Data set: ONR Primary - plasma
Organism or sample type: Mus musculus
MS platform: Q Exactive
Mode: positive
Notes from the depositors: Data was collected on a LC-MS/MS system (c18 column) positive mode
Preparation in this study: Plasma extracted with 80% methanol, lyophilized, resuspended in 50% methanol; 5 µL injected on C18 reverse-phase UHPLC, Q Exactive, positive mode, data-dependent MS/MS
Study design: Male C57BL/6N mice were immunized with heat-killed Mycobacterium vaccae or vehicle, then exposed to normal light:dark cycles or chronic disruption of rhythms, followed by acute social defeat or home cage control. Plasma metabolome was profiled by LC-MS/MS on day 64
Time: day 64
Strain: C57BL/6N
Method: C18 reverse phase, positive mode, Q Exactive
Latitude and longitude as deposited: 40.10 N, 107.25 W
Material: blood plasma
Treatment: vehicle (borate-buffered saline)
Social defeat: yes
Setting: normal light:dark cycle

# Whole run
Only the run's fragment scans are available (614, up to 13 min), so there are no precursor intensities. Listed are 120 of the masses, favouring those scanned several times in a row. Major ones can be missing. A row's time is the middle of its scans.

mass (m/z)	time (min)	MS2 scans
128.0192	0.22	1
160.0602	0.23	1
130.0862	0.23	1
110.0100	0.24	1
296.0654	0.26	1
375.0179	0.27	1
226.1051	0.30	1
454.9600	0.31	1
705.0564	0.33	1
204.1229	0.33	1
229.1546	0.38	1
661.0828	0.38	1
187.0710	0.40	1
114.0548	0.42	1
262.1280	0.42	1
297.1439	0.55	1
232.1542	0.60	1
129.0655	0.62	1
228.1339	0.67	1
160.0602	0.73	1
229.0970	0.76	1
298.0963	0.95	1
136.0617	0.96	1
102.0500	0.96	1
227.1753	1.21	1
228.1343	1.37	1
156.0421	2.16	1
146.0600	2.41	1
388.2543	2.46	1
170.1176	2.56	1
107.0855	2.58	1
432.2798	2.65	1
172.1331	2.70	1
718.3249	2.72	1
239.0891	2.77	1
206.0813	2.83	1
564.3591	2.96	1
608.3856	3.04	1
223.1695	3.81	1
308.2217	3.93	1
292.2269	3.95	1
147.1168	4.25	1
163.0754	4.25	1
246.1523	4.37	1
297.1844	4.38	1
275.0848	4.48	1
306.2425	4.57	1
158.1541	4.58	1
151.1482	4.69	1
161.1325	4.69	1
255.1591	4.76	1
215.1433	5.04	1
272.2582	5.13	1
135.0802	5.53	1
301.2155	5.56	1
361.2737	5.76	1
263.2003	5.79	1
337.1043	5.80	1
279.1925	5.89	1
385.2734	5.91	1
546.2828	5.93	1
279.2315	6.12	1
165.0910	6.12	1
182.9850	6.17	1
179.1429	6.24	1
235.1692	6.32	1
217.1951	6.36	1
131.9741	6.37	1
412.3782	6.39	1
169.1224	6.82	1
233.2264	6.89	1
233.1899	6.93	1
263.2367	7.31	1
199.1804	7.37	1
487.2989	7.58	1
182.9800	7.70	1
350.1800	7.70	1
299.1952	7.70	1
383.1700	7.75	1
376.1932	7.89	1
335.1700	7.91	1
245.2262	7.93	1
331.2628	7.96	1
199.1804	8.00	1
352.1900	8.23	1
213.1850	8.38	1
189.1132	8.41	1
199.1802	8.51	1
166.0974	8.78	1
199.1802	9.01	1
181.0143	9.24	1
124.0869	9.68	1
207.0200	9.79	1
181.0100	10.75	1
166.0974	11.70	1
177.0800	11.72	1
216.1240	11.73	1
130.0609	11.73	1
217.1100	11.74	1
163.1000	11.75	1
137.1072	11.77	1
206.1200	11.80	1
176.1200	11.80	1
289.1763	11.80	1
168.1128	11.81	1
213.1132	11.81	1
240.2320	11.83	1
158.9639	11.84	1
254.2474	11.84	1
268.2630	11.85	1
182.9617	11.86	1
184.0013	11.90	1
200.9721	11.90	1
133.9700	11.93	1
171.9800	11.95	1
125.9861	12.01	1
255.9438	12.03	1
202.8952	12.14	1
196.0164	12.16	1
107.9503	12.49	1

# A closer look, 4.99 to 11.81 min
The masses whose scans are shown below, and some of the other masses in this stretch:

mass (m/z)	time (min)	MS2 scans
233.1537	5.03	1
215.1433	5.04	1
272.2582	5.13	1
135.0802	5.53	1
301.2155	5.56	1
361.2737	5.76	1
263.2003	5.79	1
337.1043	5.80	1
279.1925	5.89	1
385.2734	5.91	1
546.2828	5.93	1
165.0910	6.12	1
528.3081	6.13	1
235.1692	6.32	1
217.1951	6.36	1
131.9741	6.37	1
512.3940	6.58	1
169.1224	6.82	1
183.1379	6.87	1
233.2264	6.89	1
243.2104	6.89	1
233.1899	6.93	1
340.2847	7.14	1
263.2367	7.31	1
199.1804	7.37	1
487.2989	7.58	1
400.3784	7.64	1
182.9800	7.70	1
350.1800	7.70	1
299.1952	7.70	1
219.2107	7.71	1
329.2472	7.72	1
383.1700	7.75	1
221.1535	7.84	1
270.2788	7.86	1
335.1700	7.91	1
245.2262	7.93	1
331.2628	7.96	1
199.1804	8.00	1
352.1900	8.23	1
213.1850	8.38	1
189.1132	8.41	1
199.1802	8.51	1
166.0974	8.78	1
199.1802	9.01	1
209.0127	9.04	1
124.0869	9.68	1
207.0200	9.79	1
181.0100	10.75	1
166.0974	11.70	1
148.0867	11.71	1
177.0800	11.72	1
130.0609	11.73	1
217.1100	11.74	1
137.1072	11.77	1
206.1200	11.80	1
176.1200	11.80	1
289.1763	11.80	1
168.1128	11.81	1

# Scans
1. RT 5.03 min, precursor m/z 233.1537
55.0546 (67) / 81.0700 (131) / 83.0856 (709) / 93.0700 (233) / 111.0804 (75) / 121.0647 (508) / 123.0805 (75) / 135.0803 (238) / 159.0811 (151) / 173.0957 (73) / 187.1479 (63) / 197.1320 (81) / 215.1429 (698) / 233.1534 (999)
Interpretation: The ion is C15H21O2+.
Peak assignments: m/z 233.1534 precursor; m/z 215.1429 C15H19O+; m/z 197.1320 C15H17+; m/z 187.1479 C14H19+; m/z 173.0957 C12H13O+; m/z 159.0811 C11H11O+; m/z 135.0803 C9H11O+; m/z 123.0805 C8H11O+; m/z 121.0647 C8H9O+; m/z 111.0804 C7H11O+; m/z 93.0700 C7H9+; m/z 83.0856 C6H11+; m/z 81.0700 C6H9+; m/z 55.0546 C4H7+

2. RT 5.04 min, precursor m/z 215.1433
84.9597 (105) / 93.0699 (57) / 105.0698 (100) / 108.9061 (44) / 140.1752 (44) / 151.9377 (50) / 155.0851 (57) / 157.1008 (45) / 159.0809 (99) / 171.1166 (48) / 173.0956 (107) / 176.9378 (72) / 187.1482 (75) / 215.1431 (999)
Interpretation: The ion is C15H19O+.
Peak assignments: m/z 215.1431 precursor; m/z 187.1482 C14H19+; m/z 173.0956 C12H13O+; m/z 171.1166 C13H15+; m/z 159.0809 C11H11O+; m/z 157.1008 C12H13+; m/z 155.0851 C12H11+; m/z 105.0698 C8H9+; m/z 93.0699 C7H9+

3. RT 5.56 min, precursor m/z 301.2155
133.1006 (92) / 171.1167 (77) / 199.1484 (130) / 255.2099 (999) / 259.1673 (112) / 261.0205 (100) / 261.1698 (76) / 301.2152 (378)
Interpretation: The ion is C20H29O2+.
Ranked candidates: (Ent-7alpha)-7-Hydroxy-8(14),15-pimaradien-19-oic acid, C=CC1(C)C=C2C(O)CC3C(C)(C(=O)O)CCCC3(C)C2CC1 as [M+H-H2O]+: 0.16; dehydroabietic acid, CC(C)c1ccc2c(c1)CCC1C(C)(C(=O)O)CCCC21C as [M+H]+: 0.13; something else: 0.71
Peak assignments: m/z 301.2152 precursor; m/z 255.2099 C19H27+; m/z 199.1484 C15H19+; m/z 171.1167 C13H15+; m/z 133.1006 C10H13+

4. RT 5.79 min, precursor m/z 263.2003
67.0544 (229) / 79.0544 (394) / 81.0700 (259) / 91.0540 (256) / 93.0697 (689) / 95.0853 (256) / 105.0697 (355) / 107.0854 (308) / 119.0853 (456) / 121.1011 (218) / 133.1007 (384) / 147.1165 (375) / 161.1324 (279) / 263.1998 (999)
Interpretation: The ion is C17H27O2+.
Peak assignments: m/z 263.1998 precursor; m/z 161.1324 C12H17+; m/z 147.1165 C11H15+; m/z 133.1007 C10H13+; m/z 121.1011 C9H13+; m/z 119.0853 C9H11+; m/z 107.0854 C8H11+; m/z 105.0697 C8H9+; m/z 95.0853 C7H11+; m/z 93.0697 C7H9+; m/z 91.0540 C7H7+; m/z 81.0700 C6H9+; m/z 79.0544 C6H7+; m/z 67.0544 C5H7+

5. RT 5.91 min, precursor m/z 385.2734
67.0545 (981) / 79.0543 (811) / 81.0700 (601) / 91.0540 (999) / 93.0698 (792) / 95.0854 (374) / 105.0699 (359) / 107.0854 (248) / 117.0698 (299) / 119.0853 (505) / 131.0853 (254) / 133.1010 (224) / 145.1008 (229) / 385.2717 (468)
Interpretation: The ion is C25H37O3+. Possibly formed in the source.
Peak assignments: m/z 385.2717 precursor; m/z 145.1008 C11H13+; m/z 133.1010 C10H13+; m/z 131.0853 C10H11+; m/z 119.0853 C9H11+; m/z 117.0698 C9H9+; m/z 107.0854 C8H11+; m/z 105.0699 C8H9+; m/z 95.0854 C7H11+; m/z 93.0698 C7H9+; m/z 91.0540 C7H7+; m/z 81.0700 C6H9+; m/z 79.0543 C6H7+; m/z 67.0545 C5H7+

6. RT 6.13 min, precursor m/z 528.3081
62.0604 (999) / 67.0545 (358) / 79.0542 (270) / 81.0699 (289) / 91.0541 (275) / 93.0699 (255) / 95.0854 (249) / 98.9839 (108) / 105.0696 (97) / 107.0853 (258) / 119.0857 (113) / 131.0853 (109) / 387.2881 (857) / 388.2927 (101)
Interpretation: Lipid: LPE 22:5 (C27H46NO7P, [M+H]+).
Peak assignments: m/z 387.2881 C25H39O3+; m/z 131.0853 C10H11+; m/z 119.0857 C9H11+; m/z 107.0853 C8H11+; m/z 105.0696 C8H9+; m/z 98.9839 H4O4P+; m/z 95.0854 C7H11+; m/z 93.0699 C7H9+; m/z 91.0541 C7H7+; m/z 81.0699 C6H9+; m/z 79.0542 C6H7+; m/z 67.0545 C5H7+; m/z 62.0604 C2H8NO+

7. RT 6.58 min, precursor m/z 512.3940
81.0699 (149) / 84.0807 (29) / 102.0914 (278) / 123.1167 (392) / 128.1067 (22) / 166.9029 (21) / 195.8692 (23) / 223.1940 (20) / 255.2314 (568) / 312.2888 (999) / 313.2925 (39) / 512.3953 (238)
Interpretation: Best ion formula, uncertain: C29H54NO6+.
Peak assignments: m/z 512.3953 precursor; m/z 312.2888 C19H38NO2+; m/z 255.2314 C16H31O2+; m/z 123.1167 C9H15+; m/z 102.0914 C5H12NO+; m/z 81.0699 C6H9+

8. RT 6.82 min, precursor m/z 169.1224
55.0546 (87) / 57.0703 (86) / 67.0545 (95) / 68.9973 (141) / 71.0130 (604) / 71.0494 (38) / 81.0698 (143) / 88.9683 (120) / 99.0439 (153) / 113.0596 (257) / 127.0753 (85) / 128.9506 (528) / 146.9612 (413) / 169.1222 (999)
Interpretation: C10H17O2+; most likely C10H16O2 as [M+H]+. No structure assigned.
Ranked candidates for C10H16O2 [M+H]+: dec-1-ene-1,3-dione, CCCCCCCC(=O)C=C=O: 0.30; 4-heptyloxet-2-one, CCCCCCCC1=CC(=O)O1: 0.04; 3-octylideneoxiran-2-one, CCCCCCCC=C1OC1=O: 0.03; something else: 0.63
Peak assignments: m/z 169.1222 precursor; m/z 127.0753 C7H11O2+; m/z 113.0596 C6H9O2+; m/z 99.0439 C5H7O2+; m/z 81.0698 C6H9+; m/z 71.0494 C4H7O+; m/z 71.0130 C3H3O2+; m/z 68.9973 C3HO2+; m/z 67.0545 C5H7+; m/z 57.0703 C4H9+; m/z 55.0546 C4H7+

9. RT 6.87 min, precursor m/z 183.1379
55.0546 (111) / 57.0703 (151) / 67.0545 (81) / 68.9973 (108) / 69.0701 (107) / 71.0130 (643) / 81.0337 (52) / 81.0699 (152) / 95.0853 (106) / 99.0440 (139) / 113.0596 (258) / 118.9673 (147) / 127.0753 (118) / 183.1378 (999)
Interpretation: The ion is C11H19O2+.
Peak assignments: m/z 183.1378 precursor; m/z 127.0753 C7H11O2+; m/z 113.0596 C6H9O2+; m/z 99.0440 C5H7O2+; m/z 95.0853 C7H11+; m/z 81.0699 C6H9+; m/z 81.0337 C5H5O+; m/z 71.0130 C3H3O2+; m/z 69.0701 C5H9+; m/z 68.9973 C3HO2+; m/z 67.0545 C5H7+; m/z 57.0703 C4H9+; m/z 55.0546 C4H7+

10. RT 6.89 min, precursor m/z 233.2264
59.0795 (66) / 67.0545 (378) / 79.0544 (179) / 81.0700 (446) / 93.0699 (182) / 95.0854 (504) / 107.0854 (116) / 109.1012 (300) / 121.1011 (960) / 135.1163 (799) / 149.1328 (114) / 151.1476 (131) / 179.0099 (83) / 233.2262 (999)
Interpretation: The ion is C17H29+.
Peak assignments: m/z 233.2262 precursor; m/z 151.1476 C11H19+; m/z 149.1328 C11H17+; m/z 135.1163 C10H15+; m/z 121.1011 C9H13+; m/z 109.1012 C8H13+; m/z 107.0854 C8H11+; m/z 95.0854 C7H11+; m/z 93.0699 C7H9+; m/z 81.0700 C6H9+; m/z 79.0544 C6H7+; m/z 67.0545 C5H7+

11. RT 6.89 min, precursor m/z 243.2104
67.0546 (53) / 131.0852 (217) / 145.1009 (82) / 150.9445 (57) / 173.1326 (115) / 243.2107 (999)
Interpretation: The ion is C18H27+.
Peak assignments: m/z 243.2107 precursor; m/z 173.1326 C13H17+; m/z 145.1009 C11H13+; m/z 131.0852 C10H11+; m/z 67.0546 C5H7+

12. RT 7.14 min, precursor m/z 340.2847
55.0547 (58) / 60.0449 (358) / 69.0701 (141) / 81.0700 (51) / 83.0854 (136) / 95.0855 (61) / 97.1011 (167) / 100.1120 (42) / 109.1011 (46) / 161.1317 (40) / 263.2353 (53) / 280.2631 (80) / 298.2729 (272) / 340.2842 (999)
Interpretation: The ion is C20H38NO3+.
Peak assignments: m/z 340.2842 precursor; m/z 298.2729 C18H36NO2+; m/z 280.2631 C18H34NO+; m/z 161.1317 C12H17+; m/z 109.1011 C8H13+; m/z 100.1120 C6H14N+; m/z 97.1011 C7H13+; m/z 95.0855 C7H11+; m/z 83.0854 C6H11+; m/z 81.0700 C6H9+; m/z 69.0701 C5H9+; m/z 60.0449 C2H6NO+; m/z 55.0547 C4H7+

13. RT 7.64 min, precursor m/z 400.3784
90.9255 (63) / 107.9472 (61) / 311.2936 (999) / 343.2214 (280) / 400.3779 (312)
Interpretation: The ion is C24H50NO3+.
Peak assignments: m/z 400.3779 precursor; m/z 311.2936 C20H39O2+

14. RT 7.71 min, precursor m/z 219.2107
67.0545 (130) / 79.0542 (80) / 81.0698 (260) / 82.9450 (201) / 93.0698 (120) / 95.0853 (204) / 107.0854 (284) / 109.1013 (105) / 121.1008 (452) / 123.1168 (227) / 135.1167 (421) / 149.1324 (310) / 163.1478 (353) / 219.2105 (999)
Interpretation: The ion is C16H27+.
Peak assignments: m/z 219.2105 precursor; m/z 163.1478 C12H19+; m/z 149.1324 C11H17+; m/z 135.1167 C10H15+; m/z 123.1168 C9H15+; m/z 121.1008 C9H13+; m/z 109.1013 C8H13+; m/z 107.0854 C8H11+; m/z 95.0853 C7H11+; m/z 93.0698 C7H9+; m/z 81.0698 C6H9+; m/z 79.0542 C6H7+; m/z 67.0545 C5H7+

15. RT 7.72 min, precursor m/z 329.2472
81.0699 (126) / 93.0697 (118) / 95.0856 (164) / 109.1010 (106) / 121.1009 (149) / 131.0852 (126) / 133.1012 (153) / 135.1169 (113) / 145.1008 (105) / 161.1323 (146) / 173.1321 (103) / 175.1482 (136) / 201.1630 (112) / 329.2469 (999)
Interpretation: The ion is C22H33O2+. Likely class: Fatty Acyls.
Peak assignments: m/z 329.2469 precursor; m/z 201.1630 C15H21+; m/z 175.1482 C13H19+; m/z 173.1321 C13H17+; m/z 161.1323 C12H17+; m/z 145.1008 C11H13+; m/z 135.1169 C10H15+; m/z 133.1012 C10H13+; m/z 131.0852 C10H11+; m/z 121.1009 C9H13+; m/z 109.1010 C8H13+; m/z 95.0856 C7H11+; m/z 93.0697 C7H9+; m/z 81.0699 C6H9+

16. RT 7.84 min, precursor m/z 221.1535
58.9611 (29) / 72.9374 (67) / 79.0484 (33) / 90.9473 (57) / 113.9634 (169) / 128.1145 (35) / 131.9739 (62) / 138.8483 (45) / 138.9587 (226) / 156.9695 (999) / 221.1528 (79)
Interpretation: Best ion formula, uncertain: C14H21O2+. This spectrum alone may not be enough to confirm it. Some main peaks are unassigned, so the spectrum may be mixed.

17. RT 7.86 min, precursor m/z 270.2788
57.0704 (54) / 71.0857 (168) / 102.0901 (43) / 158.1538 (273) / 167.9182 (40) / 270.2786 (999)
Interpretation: C17H36NO+; most likely C17H35NO as [M+H]+. No structure assigned.
Ranked candidates for C17H35NO [M+H]+: N-octylnonanamide, CCCCCCCCNC(=O)CCCCCCCC: 0.23; 7-methyl-N-octyloctanamide, CCCCCCCCNC(=O)CCCCCC(C)C: 0.12; N-dodecylpentanamide, CCCCCCCCCCCCNC(=O)CCCC: 0.04; something else: 0.61
Peak assignments: m/z 270.2786 precursor; m/z 158.1538 C9H20NO+; m/z 71.0857 C5H11+; m/z 57.0704 C4H9+

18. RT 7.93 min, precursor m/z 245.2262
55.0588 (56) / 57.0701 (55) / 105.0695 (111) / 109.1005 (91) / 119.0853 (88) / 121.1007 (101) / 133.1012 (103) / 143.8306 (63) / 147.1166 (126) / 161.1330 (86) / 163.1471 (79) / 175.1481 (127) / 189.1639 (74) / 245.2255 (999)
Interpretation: The ion is C18H29+.
Peak assignments: m/z 245.2255 precursor; m/z 189.1639 C14H21+; m/z 175.1481 C13H19+; m/z 163.1471 C12H19+; m/z 161.1330 C12H17+; m/z 147.1166 C11H15+; m/z 133.1012 C10H13+; m/z 121.1007 C9H13+; m/z 119.0853 C9H11+; m/z 109.1005 C8H13+; m/z 105.0695 C8H9+; m/z 57.0701 C4H9+

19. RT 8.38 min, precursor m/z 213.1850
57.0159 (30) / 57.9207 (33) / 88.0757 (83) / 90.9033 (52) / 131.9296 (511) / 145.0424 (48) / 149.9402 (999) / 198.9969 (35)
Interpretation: Reads as inorganic or metal-containing ion.

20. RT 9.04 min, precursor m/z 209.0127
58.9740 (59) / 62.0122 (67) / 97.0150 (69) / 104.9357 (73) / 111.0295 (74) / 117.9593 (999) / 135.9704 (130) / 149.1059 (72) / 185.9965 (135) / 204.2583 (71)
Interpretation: Reads as inorganic or metal-containing ion.

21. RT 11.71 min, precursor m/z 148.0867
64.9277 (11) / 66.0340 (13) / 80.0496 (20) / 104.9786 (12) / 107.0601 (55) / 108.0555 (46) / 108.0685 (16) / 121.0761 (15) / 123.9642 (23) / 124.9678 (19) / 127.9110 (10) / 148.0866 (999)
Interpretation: The ion is C8H10N3+.
Peak assignments: m/z 148.0866 precursor; m/z 121.0761 C7H9N2+; m/z 108.0685 C6H8N2+•; m/z 108.0555 C5H6N3+; m/z 107.0601 C6H7N2+; m/z 80.0496 C5H6N+; m/z 66.0340 C4H4N+

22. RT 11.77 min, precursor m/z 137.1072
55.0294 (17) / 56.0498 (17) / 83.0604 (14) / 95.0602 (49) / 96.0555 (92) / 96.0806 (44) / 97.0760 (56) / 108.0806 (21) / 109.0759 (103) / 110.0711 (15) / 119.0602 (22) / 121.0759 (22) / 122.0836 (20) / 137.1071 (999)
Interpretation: The ion is C8H13N2+.
Peak assignments: m/z 137.1071 precursor; m/z 122.0836 C7H10N2+•; m/z 121.0759 C7H9N2+; m/z 109.0759 C6H9N2+; m/z 108.0806 C7H10N+; m/z 97.0760 C5H9N2+; m/z 96.0806 C6H10N+; m/z 95.0602 C5H7N2+; m/z 83.0604 C4H7N2+; m/z 56.0498 C3H6N+; m/z 55.0294 C2H3N2+

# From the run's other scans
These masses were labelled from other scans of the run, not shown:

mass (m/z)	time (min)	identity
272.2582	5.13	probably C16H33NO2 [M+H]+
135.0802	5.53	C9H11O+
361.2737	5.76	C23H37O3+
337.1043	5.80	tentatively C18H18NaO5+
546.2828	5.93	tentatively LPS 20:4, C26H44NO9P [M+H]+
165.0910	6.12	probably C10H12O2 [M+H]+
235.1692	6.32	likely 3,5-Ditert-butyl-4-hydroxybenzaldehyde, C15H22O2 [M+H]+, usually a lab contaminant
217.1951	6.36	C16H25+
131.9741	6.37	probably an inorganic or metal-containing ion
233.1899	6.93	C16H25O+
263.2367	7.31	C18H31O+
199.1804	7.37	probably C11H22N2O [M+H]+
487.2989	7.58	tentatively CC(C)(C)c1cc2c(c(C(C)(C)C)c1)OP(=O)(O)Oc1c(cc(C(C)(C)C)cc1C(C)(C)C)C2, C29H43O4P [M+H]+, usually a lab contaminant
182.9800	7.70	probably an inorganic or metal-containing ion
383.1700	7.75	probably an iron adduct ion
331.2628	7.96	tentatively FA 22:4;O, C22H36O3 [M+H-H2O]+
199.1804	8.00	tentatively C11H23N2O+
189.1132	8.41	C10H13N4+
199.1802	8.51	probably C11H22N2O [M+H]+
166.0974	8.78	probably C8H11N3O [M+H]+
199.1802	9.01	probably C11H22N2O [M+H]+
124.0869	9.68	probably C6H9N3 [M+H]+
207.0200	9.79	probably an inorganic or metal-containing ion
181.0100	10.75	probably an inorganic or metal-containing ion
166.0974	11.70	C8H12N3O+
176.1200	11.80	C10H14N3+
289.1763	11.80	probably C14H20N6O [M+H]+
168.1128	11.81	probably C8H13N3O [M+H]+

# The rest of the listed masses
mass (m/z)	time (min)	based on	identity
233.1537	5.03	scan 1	C15H21O2+
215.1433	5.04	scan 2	C15H19O+
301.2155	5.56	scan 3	C20H29O2+
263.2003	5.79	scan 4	C17H27O2+
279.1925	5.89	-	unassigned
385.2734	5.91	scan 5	C25H37O3+
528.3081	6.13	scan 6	LPE 22:5, C27H46NO7P [M+H]+
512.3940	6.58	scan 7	tentatively C29H54NO6+
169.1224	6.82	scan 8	probably C10H16O2 [M+H]+
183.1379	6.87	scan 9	C11H19O2+
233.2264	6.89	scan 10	C17H29+
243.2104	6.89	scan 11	C18H27+
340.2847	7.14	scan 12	C20H38NO3+
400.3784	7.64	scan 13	C24H50NO3+
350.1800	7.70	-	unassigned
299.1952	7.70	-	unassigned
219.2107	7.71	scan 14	C16H27+
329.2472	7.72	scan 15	C22H33O2+
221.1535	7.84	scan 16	tentatively C14H21O2+ (the spectrum may be mixed)
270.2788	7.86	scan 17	probably C17H35NO [M+H]+
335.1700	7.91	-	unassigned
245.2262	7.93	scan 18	C18H29+
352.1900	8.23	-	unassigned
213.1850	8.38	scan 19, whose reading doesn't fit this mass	unassigned
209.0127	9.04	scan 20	probably an inorganic or metal-containing ion
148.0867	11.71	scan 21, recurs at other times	C8H10N3+ (perhaps background, or a peak's tail)
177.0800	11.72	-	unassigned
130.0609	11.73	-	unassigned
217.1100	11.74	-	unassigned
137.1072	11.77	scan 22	C8H13N2+
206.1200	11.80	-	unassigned